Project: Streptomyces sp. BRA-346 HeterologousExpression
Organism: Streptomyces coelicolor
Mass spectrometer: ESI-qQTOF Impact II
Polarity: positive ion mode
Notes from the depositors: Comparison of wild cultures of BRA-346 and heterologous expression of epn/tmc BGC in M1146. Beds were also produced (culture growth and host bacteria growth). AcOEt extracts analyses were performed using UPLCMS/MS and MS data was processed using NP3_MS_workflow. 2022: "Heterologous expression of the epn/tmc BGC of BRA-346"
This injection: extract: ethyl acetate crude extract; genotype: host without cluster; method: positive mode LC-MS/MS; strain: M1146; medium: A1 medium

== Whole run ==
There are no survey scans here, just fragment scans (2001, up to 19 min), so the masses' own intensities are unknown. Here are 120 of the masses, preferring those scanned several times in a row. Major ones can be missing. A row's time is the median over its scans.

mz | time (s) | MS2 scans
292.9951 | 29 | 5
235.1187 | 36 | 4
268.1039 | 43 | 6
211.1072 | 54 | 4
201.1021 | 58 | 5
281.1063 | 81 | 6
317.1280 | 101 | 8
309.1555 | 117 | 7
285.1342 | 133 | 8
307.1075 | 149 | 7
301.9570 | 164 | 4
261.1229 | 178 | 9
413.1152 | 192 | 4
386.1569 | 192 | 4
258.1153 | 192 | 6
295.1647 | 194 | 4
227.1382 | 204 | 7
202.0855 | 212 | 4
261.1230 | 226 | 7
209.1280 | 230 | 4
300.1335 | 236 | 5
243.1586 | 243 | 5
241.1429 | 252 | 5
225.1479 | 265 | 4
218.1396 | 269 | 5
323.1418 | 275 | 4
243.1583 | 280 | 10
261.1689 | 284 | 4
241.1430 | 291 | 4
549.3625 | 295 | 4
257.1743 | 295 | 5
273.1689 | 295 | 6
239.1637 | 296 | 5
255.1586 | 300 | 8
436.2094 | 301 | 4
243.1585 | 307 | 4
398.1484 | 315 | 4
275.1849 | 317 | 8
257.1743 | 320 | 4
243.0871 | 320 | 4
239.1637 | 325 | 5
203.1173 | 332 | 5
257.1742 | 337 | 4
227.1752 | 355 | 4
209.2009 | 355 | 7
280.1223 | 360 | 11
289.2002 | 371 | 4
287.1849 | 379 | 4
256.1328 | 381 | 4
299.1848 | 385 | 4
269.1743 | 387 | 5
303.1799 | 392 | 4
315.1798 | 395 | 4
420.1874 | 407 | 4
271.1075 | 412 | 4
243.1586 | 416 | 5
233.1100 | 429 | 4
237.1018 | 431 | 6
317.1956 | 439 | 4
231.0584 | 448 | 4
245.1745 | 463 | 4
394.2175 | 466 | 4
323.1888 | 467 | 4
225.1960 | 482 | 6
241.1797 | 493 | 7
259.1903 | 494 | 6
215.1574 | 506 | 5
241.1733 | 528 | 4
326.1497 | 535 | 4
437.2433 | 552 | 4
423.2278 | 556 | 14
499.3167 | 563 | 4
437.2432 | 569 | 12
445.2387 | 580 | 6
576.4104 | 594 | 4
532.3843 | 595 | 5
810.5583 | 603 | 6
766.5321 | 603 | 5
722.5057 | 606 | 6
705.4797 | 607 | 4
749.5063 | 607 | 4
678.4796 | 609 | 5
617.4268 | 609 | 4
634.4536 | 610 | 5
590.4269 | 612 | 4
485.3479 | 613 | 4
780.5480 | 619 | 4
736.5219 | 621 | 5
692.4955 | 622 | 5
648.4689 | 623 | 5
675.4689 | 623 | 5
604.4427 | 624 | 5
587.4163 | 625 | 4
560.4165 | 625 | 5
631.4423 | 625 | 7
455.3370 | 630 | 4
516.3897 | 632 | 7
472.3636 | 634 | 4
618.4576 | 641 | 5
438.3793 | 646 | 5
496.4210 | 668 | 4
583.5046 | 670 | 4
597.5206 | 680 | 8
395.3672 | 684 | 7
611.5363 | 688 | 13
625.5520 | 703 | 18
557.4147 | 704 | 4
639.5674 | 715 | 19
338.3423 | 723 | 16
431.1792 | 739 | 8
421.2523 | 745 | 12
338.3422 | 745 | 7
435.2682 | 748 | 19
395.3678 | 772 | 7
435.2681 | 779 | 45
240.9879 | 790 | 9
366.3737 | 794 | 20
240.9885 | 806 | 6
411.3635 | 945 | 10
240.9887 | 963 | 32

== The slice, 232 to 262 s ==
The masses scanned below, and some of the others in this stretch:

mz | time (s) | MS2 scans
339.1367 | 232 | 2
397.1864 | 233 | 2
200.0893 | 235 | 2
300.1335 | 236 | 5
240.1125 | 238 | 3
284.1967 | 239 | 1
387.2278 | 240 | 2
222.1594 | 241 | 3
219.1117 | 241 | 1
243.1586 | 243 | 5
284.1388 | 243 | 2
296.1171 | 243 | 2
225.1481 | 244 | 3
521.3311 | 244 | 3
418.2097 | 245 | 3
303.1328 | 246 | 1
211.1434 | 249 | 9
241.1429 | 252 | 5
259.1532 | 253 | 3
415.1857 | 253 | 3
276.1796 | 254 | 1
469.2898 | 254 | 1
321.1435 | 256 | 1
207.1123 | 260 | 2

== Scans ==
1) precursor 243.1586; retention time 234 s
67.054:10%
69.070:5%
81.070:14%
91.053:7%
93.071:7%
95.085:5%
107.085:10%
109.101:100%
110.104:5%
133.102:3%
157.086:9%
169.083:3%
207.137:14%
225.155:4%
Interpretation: C13H23O4+; most likely C13H22O4 as [M+H]+. No structure assigned. Estimated probability 0.88.
Peak formulas, by exact mass: 67.054 C5H7+ (loss of C8H16O4) | 69.070 C5H9+ (loss of C8H14O4) | 81.070 C6H9+ (loss of C7H14O4) | 91.053 C7H7+ | 95.085 C7H11+ (loss of C6H12O4) | 107.085 C8H11+ (loss of C5H12O4) | 109.101 C8H13+ (loss of C5H10O4) | 157.086 C8H13O3+ (loss of C5H10O) | 207.137 C13H19O2+ (loss of 2 H2O)

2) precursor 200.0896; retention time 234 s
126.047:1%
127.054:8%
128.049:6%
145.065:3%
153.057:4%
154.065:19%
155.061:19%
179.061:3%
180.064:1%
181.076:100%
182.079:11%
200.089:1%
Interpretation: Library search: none. No confident formula.

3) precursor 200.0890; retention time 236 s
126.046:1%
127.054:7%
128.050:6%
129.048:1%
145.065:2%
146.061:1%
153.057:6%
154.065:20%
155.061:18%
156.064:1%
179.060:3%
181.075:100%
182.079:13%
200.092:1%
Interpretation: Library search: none. No confident formula.

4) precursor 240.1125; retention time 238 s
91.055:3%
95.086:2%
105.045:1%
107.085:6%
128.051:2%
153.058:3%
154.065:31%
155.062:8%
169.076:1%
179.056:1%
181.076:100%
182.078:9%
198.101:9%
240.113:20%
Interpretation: C14H14N3O+; most likely C14H13N3O as [M+H]+. No structure assigned. Estimated probability 0.99.
Chance of each structure for C14H13N3O [M+H]+: 0.17 CC(=O)NCc1nccc2c1[nH]c1ccccc12 (in silico) | 0.04 N-[3-(5-cyano-1H-indol-3-yl)prop-2-enyl]acetamide, CC(=O)NCC=Cc1c[nH]c2ccc(C#N)cc12 | 0.79 something else
Peak formulas, by exact mass: 107.085 C8H11+ (loss of C6H3N3O) | 154.065 C11H8N+ (loss of C3H6N2O) | 181.076 C12H9N2+ (loss of C2H5NO) | 240.113 C14H14N3O+ precursor

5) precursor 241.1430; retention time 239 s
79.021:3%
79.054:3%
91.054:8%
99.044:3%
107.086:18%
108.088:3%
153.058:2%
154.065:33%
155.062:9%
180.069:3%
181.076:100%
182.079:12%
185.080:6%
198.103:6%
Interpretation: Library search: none. No confident formula. By mass alone: 107.086 C8H11+, 91.054 C7H7+.

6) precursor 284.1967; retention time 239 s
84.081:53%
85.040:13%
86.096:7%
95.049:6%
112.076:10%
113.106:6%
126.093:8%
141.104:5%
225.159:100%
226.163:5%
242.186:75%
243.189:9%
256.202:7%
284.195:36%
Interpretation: C14H26N3O3+; most likely C14H25N3O3 as [M+H]+. No structure assigned. Estimated probability 0.71.
Chance of each structure for C14H25N3O3 [M+H]+: 0.13 CC(=O)NCCCCC1NC(=O)C(CC(C)C)NC1=O (in silico) | 0.87 something else
Peak formulas, by exact mass: 84.081 C5H10N+ | 85.040 C3H5N2O+ (loss of C11H21NO2) | 86.096 C5H12N+ (loss of C9H14N2O3) | 95.049 C6H7O+ (loss of C8H19N3O2) | 112.076 C6H10NO+ (loss of C8H16N2O2) | 113.106 C6H13N2+ (loss of C8H13NO3) | 225.159 C12H21N2O2+ (loss of C2H5NO) | 242.186 C12H24N3O2+ (loss of C2H2O) | 256.202 C13H26N3O2+ (loss of CO) | 284.195 C14H26N3O3+ precursor

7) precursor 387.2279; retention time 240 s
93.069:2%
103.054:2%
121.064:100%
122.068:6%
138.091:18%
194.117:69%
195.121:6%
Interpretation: Ion formula C22H31N2O4+; adduct and structure open. Estimated probability 1.00.
Peak formulas, by exact mass: 121.064 C8H9O+ | 138.091 C8H12NO+ | 194.117 C11H16NO2+ (loss of C11H15NO2)

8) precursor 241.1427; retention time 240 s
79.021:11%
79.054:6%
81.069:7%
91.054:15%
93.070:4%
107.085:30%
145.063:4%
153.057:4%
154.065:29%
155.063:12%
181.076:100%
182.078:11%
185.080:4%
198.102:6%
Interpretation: Best ion formula, uncertain: C13H21O4+. A better scan would help confirm this. Much of the strong signal is not assigned to this ion.

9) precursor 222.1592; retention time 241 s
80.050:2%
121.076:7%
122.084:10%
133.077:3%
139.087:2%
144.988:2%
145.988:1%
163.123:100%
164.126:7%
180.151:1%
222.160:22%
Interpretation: C12H20N3O+; most likely C12H19N3O as [M+H]+. No structure assigned. Estimated probability 0.97.
Peak formulas, by exact mass: 121.076 C7H9N2+ (loss of C5H11NO) | 122.084 C7H10N2+• | 163.123 C10H15N2+ (loss of C2H5NO) | 222.160 C12H20N3O+ precursor

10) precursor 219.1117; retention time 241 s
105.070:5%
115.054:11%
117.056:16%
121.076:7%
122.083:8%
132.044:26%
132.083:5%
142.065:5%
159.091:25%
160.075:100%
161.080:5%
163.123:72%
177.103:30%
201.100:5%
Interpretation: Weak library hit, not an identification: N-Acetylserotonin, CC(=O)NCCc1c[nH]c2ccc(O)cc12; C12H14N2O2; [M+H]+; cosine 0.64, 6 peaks. No confident formula. Mass differences fit C2H4O2 to 159.091. By mass alone: 163.123 C10H15N2+, 159.091 C10H11N2+, 142.065 C10H8N+, 121.076 C7H9N2+, 115.054 C9H7+. Possible markers: 159.091 (tryptophan immonium).

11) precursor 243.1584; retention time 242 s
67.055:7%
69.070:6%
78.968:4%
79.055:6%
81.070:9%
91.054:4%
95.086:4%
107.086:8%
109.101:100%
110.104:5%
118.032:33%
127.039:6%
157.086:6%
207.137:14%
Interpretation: C13H23O4+; most likely C13H22O4 as [M+H]+. No structure assigned. Estimated probability 0.88.
Peak formulas, by exact mass: 67.055 C5H7+ (loss of C8H16O4) | 69.070 C5H9+ (loss of C8H14O4) | 79.055 C6H7+ (loss of C7H16O4) | 81.070 C6H9+ (loss of C7H14O4) | 91.054 C7H7+ | 95.086 C7H11+ (loss of C6H12O4) | 107.086 C8H11+ (loss of C5H12O4) | 109.101 C8H13+ (loss of C5H10O4) | 127.039 C6H7O3+ (loss of C7H16O) | 157.086 C8H13O3+ (loss of C5H10O) | 207.137 C13H19O2+ (loss of 2 H2O)

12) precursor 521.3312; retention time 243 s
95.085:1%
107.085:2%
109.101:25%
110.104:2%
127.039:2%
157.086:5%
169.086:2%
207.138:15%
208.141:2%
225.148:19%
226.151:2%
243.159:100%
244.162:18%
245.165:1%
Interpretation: Ion formula C26H49O10+; adduct and structure open. Estimated probability 0.99.
Peak formulas, by exact mass: 109.101 C8H13+ | 157.086 C8H13O3+ | 207.138 C13H19O2+ | 225.148 C13H21O3+ | 243.159 C13H23O4+

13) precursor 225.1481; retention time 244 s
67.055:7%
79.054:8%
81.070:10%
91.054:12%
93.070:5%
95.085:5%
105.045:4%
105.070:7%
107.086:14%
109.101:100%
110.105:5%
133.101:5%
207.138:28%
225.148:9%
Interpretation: Comes out with scan 1, and the two masses fit one molecule, C13H22O4, as [M+H]+ there and [M+H-H2O]+ here. That would make the ion C13H21O3+.
Peak formulas, by exact mass: 67.055 C5H7+ (loss of C8H14O3) | 79.054 C6H7+ (loss of C7H14O3) | 81.070 C6H9+ (loss of C7H12O3) | 91.054 C7H7+ (loss of C6H14O3) | 93.070 C7H9+ (loss of C6H12O3) | 95.085 C7H11+ (loss of C6H10O3) | 105.070 C8H9+ (loss of C5H12O3) | 107.086 C8H11+ (loss of C5H10O3) | 109.101 C8H13+ (loss of C5H8O3) | 133.101 C10H13+ (loss of C3H8O3) | 207.138 C13H19O2+ (loss of H2O) | 225.148 C13H21O3+ precursor

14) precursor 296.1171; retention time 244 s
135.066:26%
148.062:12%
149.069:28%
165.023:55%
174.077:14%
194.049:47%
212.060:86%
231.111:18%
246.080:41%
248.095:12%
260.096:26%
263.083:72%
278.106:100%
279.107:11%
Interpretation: Best ion formula, uncertain: C12H18N5O2S+. Estimated probability 0.81.
Peak formulas, by exact mass: 135.066 C6H7N4+ (loss of C6H11NO2S) | 148.062 C6H6N5+ (loss of C6H12O2S) | 149.069 C6H7N5+• | 165.023 C6H5N4S+ (loss of C6H13NO2) | 174.077 C8H8N5+ (loss of C4H10O2S) | 194.049 C7H8N5S+ (loss of C5H10O2) | 212.060 C7H10N5OS+ (loss of C5H8O) | 231.111 C11H13N5O+• | 246.080 C11H12N5S+ | 260.096 C12H14N5S+ (loss of 2 H2O) | 263.083 C11H13N5OS+• | 278.106 C12H16N5OS+ (loss of H2O)

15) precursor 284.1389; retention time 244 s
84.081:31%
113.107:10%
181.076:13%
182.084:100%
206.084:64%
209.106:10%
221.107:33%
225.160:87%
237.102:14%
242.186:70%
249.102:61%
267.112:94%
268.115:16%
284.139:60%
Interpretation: C16H18N3O2+; most likely C16H17N3O2 as [M+H]+. No structure assigned. Estimated probability 0.94.
Chance of each structure for C16H17N3O2 [M+H]+: 0.16 NC(=O)C(CCO)Cc1nccc2c1[nH]c1ccccc12 (in silico) | 0.84 something else
Peak formulas, by exact mass: 84.081 C5H10N+ | 113.107 C6H13N2+ (loss of C10H5NO2) | 181.076 C12H9N2+ (loss of C4H9NO2) | 182.084 C12H10N2+• | 206.084 C14H10N2+• | 221.107 C15H13N2+ (loss of CH5NO2) | 237.102 C15H13N2O+ (loss of CH5NO) | 249.102 C16H13N2O+ (loss of H2O + NH3) | 267.112 C16H15N2O2+ (loss of NH3) | 284.139 C16H18N3O2+ precursor

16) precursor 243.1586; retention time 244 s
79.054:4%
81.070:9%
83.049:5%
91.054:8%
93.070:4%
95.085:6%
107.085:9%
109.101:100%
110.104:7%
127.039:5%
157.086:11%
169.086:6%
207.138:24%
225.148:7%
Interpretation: Ion formula C13H23O4+; adduct and structure open. Estimated probability 1.00.
Peak formulas, by exact mass: 79.054 C6H7+ (loss of C7H16O4) | 81.070 C6H9+ (loss of C7H14O4) | 83.049 C5H7O+ (loss of C8H16O3) | 91.054 C7H7+ | 93.070 C7H9+ (loss of C6H14O4) | 95.085 C7H11+ (loss of C6H12O4) | 107.085 C8H11+ (loss of C5H12O4) | 109.101 C8H13+ (loss of C5H10O4) | 127.039 C6H7O3+ (loss of C7H16O) | 157.086 C8H13O3+ (loss of C5H10O) | 169.086 C9H13O3+ (loss of C4H10O) | 207.138 C13H19O2+ (loss of 2 H2O) | 225.148 C13H21O3+ (loss of H2O)

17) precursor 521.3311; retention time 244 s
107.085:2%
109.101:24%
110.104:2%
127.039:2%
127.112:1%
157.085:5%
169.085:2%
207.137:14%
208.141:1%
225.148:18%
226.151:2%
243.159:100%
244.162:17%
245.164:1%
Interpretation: Ion formula C26H49O10+; adduct and structure open. Estimated probability 0.99.
Peak formulas, by exact mass: 109.101 C8H13+ | 157.085 C8H13O3+ | 207.137 C13H19O2+ | 225.148 C13H21O3+ | 243.159 C13H23O4+

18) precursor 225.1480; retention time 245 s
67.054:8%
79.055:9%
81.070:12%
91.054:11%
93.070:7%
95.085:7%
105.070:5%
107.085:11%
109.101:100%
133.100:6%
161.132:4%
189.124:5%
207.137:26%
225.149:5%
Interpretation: Elutes with scan 1, and together they fit one molecule, C13H22O4, as [M+H]+ there and [M+H-H2O]+ here. So this ion is probably C13H21O3+.
Peak formulas, by exact mass: 67.054 C5H7+ (loss of C8H14O3) | 79.055 C6H7+ (loss of C7H14O3) | 81.070 C6H9+ (loss of C7H12O3) | 91.054 C7H7+ (loss of C6H14O3) | 93.070 C7H9+ (loss of C6H12O3) | 95.085 C7H11+ (loss of C6H10O3) | 105.070 C8H9+ (loss of C5H12O3) | 107.085 C8H11+ (loss of C5H10O3) | 109.101 C8H13+ (loss of C5H8O3) | 207.137 C13H19O2+ (loss of H2O) | 225.149 C13H21O3+ precursor

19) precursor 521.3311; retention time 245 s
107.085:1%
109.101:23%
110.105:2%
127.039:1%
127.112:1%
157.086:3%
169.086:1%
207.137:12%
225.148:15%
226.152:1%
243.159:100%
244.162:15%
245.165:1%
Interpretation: Ion formula C26H49O10+; adduct and structure open. Estimated probability 0.99.
Peak formulas, by exact mass: 109.101 C8H13+ | 207.137 C13H19O2+ | 225.148 C13H21O3+ | 243.159 C13H23O4+

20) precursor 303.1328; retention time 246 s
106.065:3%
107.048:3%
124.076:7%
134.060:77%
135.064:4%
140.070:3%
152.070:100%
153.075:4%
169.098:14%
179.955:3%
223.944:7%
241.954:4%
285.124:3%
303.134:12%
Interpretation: Ion formula C16H19N2O4+; adduct and structure open. Estimated probability 0.97.
Peak formulas, by exact mass: 124.076 C7H10NO+ (loss of C9H9NO3) | 134.060 C8H8NO+ (loss of C8H11NO3) | 152.070 C8H10NO2+ (loss of C8H9NO2) | 169.098 C8H13N2O2+ (loss of C8H6O2) | 303.134 C16H19N2O4+ precursor

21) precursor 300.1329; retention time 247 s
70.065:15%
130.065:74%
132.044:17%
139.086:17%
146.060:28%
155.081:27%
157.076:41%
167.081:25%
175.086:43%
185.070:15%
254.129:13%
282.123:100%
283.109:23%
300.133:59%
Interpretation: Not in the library, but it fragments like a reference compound (CC(C)CC1NC(=O)C2CC3(O)c4ccccc4NC3N2C1=O) offset by -16.0313 = -CH4. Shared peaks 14, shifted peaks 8. Likely C16H17N3O3, observed as [M+H]+. The formula is firmer than the structure.
Peak formulas, by exact mass: 70.065 C4H8N+ | 130.065 C9H8N+ (loss of C7H10N2O3) | 132.044 C8H6NO+ (loss of C8H12N2O2) | 139.086 C7H11N2O+ (loss of C9H7NO2) | 146.060 C9H8NO+ (loss of C7H10N2O2) | 155.081 C7H11N2O2+ (loss of C9H7NO) | 157.076 C10H9N2+ (loss of C6H9NO3) | 167.081 C8H11N2O2+ (loss of C8H7NO) | 175.086 C10H11N2O+ (loss of C6H7NO2) | 185.070 C11H9N2O+ (loss of C5H9NO2) | 254.129 C15H16N3O+ (loss of CH2O2) | 282.123 C16H16N3O2+ (loss of H2O) | 300.133 C16H18N3O3+ precursor

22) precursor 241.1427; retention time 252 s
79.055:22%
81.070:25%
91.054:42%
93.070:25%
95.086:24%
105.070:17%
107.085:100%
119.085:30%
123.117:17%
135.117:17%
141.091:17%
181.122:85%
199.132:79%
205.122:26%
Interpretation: C13H21O4+; most likely C13H20O4 as [M+H]+. No structure assigned. Estimated probability 0.87.
Peak formulas, by exact mass: 79.055 C6H7+ (loss of C7H14O4) | 81.070 C6H9+ (loss of C7H12O4) | 91.054 C7H7+ (loss of C6H14O4) | 93.070 C7H9+ (loss of C6H12O4) | 95.086 C7H11+ (loss of C6H10O4) | 105.070 C8H9+ (loss of C5H12O4) | 107.085 C8H11+ (loss of C5H10O4) | 119.085 C9H11+ (loss of C4H10O4) | 123.117 C9H15+ (loss of C4H6O4) | 135.117 C10H15+ (loss of C3H6O4) | 141.091 C8H13O2+ (loss of C5H8O2) | 181.122 C11H17O2+ (loss of C2H4O2) | 199.132 C11H19O3+ (loss of C2H2O) | 205.122 C13H17O2+ (loss of 2 H2O)

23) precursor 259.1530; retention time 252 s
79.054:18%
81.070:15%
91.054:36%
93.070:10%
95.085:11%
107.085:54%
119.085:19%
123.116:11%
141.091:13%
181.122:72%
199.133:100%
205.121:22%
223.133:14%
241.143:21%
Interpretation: C13H23O5+; most likely C13H22O5 as [M+H]+. No structure assigned. Estimated probability 0.87.
Peak formulas, by exact mass: 79.054 C6H7+ (loss of C7H16O5) | 81.070 C6H9+ (loss of C7H14O5) | 91.054 C7H7+ | 93.070 C7H9+ (loss of C6H14O5) | 95.085 C7H11+ (loss of C6H12O5) | 107.085 C8H11+ (loss of C5H12O5) | 119.085 C9H11+ | 141.091 C8H13O2+ (loss of C5H10O3) | 181.122 C11H17O2+ (loss of C2H6O3) | 199.133 C11H19O3+ (loss of C2H4O2) | 223.133 C13H19O3+ (loss of 2 H2O) | 241.143 C13H21O4+ (loss of H2O)

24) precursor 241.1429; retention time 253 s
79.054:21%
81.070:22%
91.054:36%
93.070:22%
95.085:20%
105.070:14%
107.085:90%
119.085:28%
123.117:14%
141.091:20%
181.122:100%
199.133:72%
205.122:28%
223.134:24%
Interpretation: Comes out with scan 23, and the two masses fit one molecule, C13H22O5, as [M+H]+ there and [M+H-H2O]+ here. So this ion is probably C13H21O4+.
Peak formulas, by exact mass: 79.054 C6H7+ (loss of C7H14O4) | 81.070 C6H9+ (loss of C7H12O4) | 91.054 C7H7+ (loss of C6H14O4) | 93.070 C7H9+ (loss of C6H12O4) | 95.085 C7H11+ (loss of C6H10O4) | 105.070 C8H9+ (loss of C5H12O4) | 107.085 C8H11+ (loss of C5H10O4) | 119.085 C9H11+ (loss of C4H10O4) | 123.117 C9H15+ (loss of C4H6O4) | 141.091 C8H13O2+ (loss of C5H8O2) | 181.122 C11H17O2+ (loss of C2H4O2) | 199.133 C11H19O3+ (loss of C2H2O) | 205.122 C13H17O2+ (loss of 2 H2O)

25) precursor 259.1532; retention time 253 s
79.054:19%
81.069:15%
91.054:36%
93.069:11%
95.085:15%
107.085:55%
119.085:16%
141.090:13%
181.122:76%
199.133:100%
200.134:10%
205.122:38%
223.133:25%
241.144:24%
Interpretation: C13H23O5+; most likely C13H22O5 as [M+H]+. No structure assigned. Estimated probability 0.87.
Peak formulas, by exact mass: 79.054 C6H7+ (loss of C7H16O5) | 81.069 C6H9+ (loss of C7H14O5) | 91.054 C7H7+ | 93.069 C7H9+ (loss of C6H14O5) | 95.085 C7H11+ (loss of C6H12O5) | 107.085 C8H11+ (loss of C5H12O5) | 119.085 C9H11+ | 181.122 C11H17O2+ (loss of C2H6O3) | 199.133 C11H19O3+ (loss of C2H4O2) | 205.122 C13H17O2+ (loss of 3 H2O) | 223.133 C13H19O3+ (loss of 2 H2O) | 241.144 C13H21O4+ (loss of H2O)

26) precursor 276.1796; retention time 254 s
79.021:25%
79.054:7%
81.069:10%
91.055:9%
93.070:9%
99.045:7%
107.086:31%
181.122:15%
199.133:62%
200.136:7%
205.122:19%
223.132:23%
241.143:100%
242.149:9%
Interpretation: Appears at about the same time as scan 23, and together they fit one molecule, C13H22O5, as [M+H]+ there and [M+NH4]+ here. Without that clue: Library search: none. Ranked ion formulas (unconfirmed): C13H26NO5+, score 0.45. Mass differences fit H2O + NH3 to 241.143. By mass alone: 107.086 C8H11+, 93.070 C7H9+, 91.055 C7H7+, 81.069 C6H9+.

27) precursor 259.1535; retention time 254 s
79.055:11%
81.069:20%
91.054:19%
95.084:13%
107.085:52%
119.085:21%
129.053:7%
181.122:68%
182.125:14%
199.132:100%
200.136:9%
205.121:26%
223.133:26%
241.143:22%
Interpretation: C13H23O5+; most likely C13H22O5 as [M+H]+. No structure assigned. Estimated probability 0.87.
Peak formulas, by exact mass: 79.055 C6H7+ (loss of C7H16O5) | 81.069 C6H9+ (loss of C7H14O5) | 91.054 C7H7+ | 107.085 C8H11+ (loss of C5H12O5) | 119.085 C9H11+ | 181.122 C11H17O2+ (loss of C2H6O3) | 223.133 C13H19O3+ (loss of 2 H2O) | 241.143 C13H21O4+ (loss of H2O)

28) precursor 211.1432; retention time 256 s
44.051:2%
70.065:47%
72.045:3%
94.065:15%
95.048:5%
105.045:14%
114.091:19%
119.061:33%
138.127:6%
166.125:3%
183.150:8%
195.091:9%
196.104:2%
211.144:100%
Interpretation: Tentatively Cyclo(proline-leucine), CC(C)CC1NC(=O)C2CCCN2C1=O or a related isomer (C11H18N2O2, [M+H]+). Estimated probability 0.60. Likely class: Carboxylic acids and derivatives.
Chance of each structure for C11H18N2O2 [M+H]+: 0.39 Cyclo(proline-leucine), CC(C)CC1NC(=O)C2CCCN2C1=O | 0.61 something else
Peak formulas, by exact mass: 70.065 C4H8N+ (loss of C7H11NO2) | 72.045 C3H6NO+ (loss of C8H13NO) | 94.065 C6H8N+ (loss of C5H11NO2) | 95.048 C6H7O+ (loss of C5H12N2O) | 105.045 C6H5N2+ | 114.091 C6H12NO+ (loss of C5H7NO) | 138.127 C9H16N+ (loss of C2H3NO2) | 183.150 C10H19N2O+ (loss of CO) | 211.144 C11H19N2O2+ precursor

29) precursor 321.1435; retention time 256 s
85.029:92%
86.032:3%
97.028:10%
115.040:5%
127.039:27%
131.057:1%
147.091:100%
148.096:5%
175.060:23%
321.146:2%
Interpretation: C16H21N2O5+; most likely C16H20N2O5 as [M+H]+. No structure assigned. Estimated probability 0.77. Likely class: Nucleoside and nucleotide analogues.
Chance of each structure for C16H20N2O5 [M+H]+: 0.13 CC(=O)OC1C(O)C(CO)OC1n1cnc2cc(C)c(C)cc21 (in silico) | 0.87 something else
Peak formulas, by exact mass: 85.029 C4H5O2+ | 97.028 C5H5O2+ | 115.040 C5H7O3+ | 127.039 C6H7O3+ (loss of C10H14N2O2) | 147.091 C9H11N2+ (loss of C7H10O5) | 175.060 C7H11O5+ (loss of C9H10N2) | 321.146 C16H21N2O5+ precursor

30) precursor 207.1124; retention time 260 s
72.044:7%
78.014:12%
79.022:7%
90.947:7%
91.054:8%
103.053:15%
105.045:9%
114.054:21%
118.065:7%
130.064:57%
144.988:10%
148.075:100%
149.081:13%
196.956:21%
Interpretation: Best ion formula, uncertain: C11H15N2O2+. This spectrum alone may not be enough to confirm it. Estimated probability 0.84.
Chance of each structure for C11H14N2O2 [M+H]+: 0.33 N-Acetylkynuramine, CC(=O)NCCC(=O)c1ccccc1N | 0.67 something else
Peak formulas, by exact mass: 72.044 C3H6NO+ (loss of C8H9NO) | 91.054 C7H7+ (loss of C4H8N2O2) | 103.053 C8H7+ (loss of C3H8N2O2) | 105.045 C6H5N2+ (loss of C5H10O2) | 114.054 C5H8NO2+ (loss of C6H7N) | 118.065 C8H8N+ (loss of C3H7NO2) | 130.064 C9H8N+ (loss of C2H7NO2) | 148.075 C9H10NO+ (loss of C2H5NO)

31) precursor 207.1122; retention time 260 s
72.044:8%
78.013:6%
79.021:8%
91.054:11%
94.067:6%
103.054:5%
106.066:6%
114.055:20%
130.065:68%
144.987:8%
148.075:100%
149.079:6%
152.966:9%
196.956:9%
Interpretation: C11H15N2O2+; most likely C11H14N2O2 as [M+H]+. No structure assigned. Estimated probability 0.86.
Chance of each structure for C11H14N2O2 [M+H]+: 0.45 N-Acetylkynuramine, CC(=O)NCCC(=O)c1ccccc1N | 0.55 something else
Peak formulas, by exact mass: 72.044 C3H6NO+ (loss of C8H9NO) | 91.054 C7H7+ (loss of C4H8N2O2) | 103.054 C8H7+ (loss of C3H8N2O2) | 106.066 C7H8N+ (loss of C4H7NO2) | 114.055 C5H8NO2+ (loss of C6H7N) | 130.065 C9H8N+ (loss of C2H7NO2) | 148.075 C9H10NO+ (loss of C2H5NO)

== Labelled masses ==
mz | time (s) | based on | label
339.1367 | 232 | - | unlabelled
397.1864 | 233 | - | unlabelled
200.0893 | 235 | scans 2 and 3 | unlabelled
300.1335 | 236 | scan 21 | probably C16H17N3O3 [M+H]+
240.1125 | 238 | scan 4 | probably C14H13N3O [M+H]+
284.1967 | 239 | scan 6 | probably C14H25N3O3 [M+H]+
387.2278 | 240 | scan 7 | C22H31N2O4+
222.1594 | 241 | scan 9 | probably C12H19N3O [M+H]+
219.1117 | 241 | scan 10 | unlabelled
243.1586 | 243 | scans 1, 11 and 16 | probably C13H22O4 [M+H]+
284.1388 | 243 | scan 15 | probably C16H17N3O2 [M+H]+
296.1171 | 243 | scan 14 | tentatively C12H18N5O2S+
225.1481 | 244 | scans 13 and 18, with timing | probably [M+H-H2O]+ of the molecule that gives 243.1586 (C13H22O4)
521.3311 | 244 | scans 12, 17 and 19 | C26H49O10+
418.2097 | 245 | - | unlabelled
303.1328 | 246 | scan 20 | C16H19N2O4+
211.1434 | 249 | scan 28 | tentatively Cyclo(proline-leucine) or an isomer, C11H18N2O2 [M+H]+
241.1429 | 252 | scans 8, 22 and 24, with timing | probably [M+H-H2O]+ of the molecule that gives 259.1532 (C13H22O5)
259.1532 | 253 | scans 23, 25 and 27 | probably C13H22O5 [M+H]+
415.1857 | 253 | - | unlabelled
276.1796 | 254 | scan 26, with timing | probably [M+NH4]+ of the molecule that gives 259.1532 (C13H22O5)
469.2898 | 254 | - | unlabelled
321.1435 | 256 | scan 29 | probably C16H20N2O5 [M+H]+
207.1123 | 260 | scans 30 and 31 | probably C11H14N2O2 [M+H]+

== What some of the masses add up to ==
- At 243 s, 2 masses probably come from one molecule, C13H22O4: 243.1586 [M+H]+ and 225.1481 [M+H-H2O]+.
- At 253 s, 3 masses probably come from one molecule, C13H22O5: 259.1532 [M+H]+, 276.1796 [M+NH4]+ and 241.1429 [M+H-H2O]+.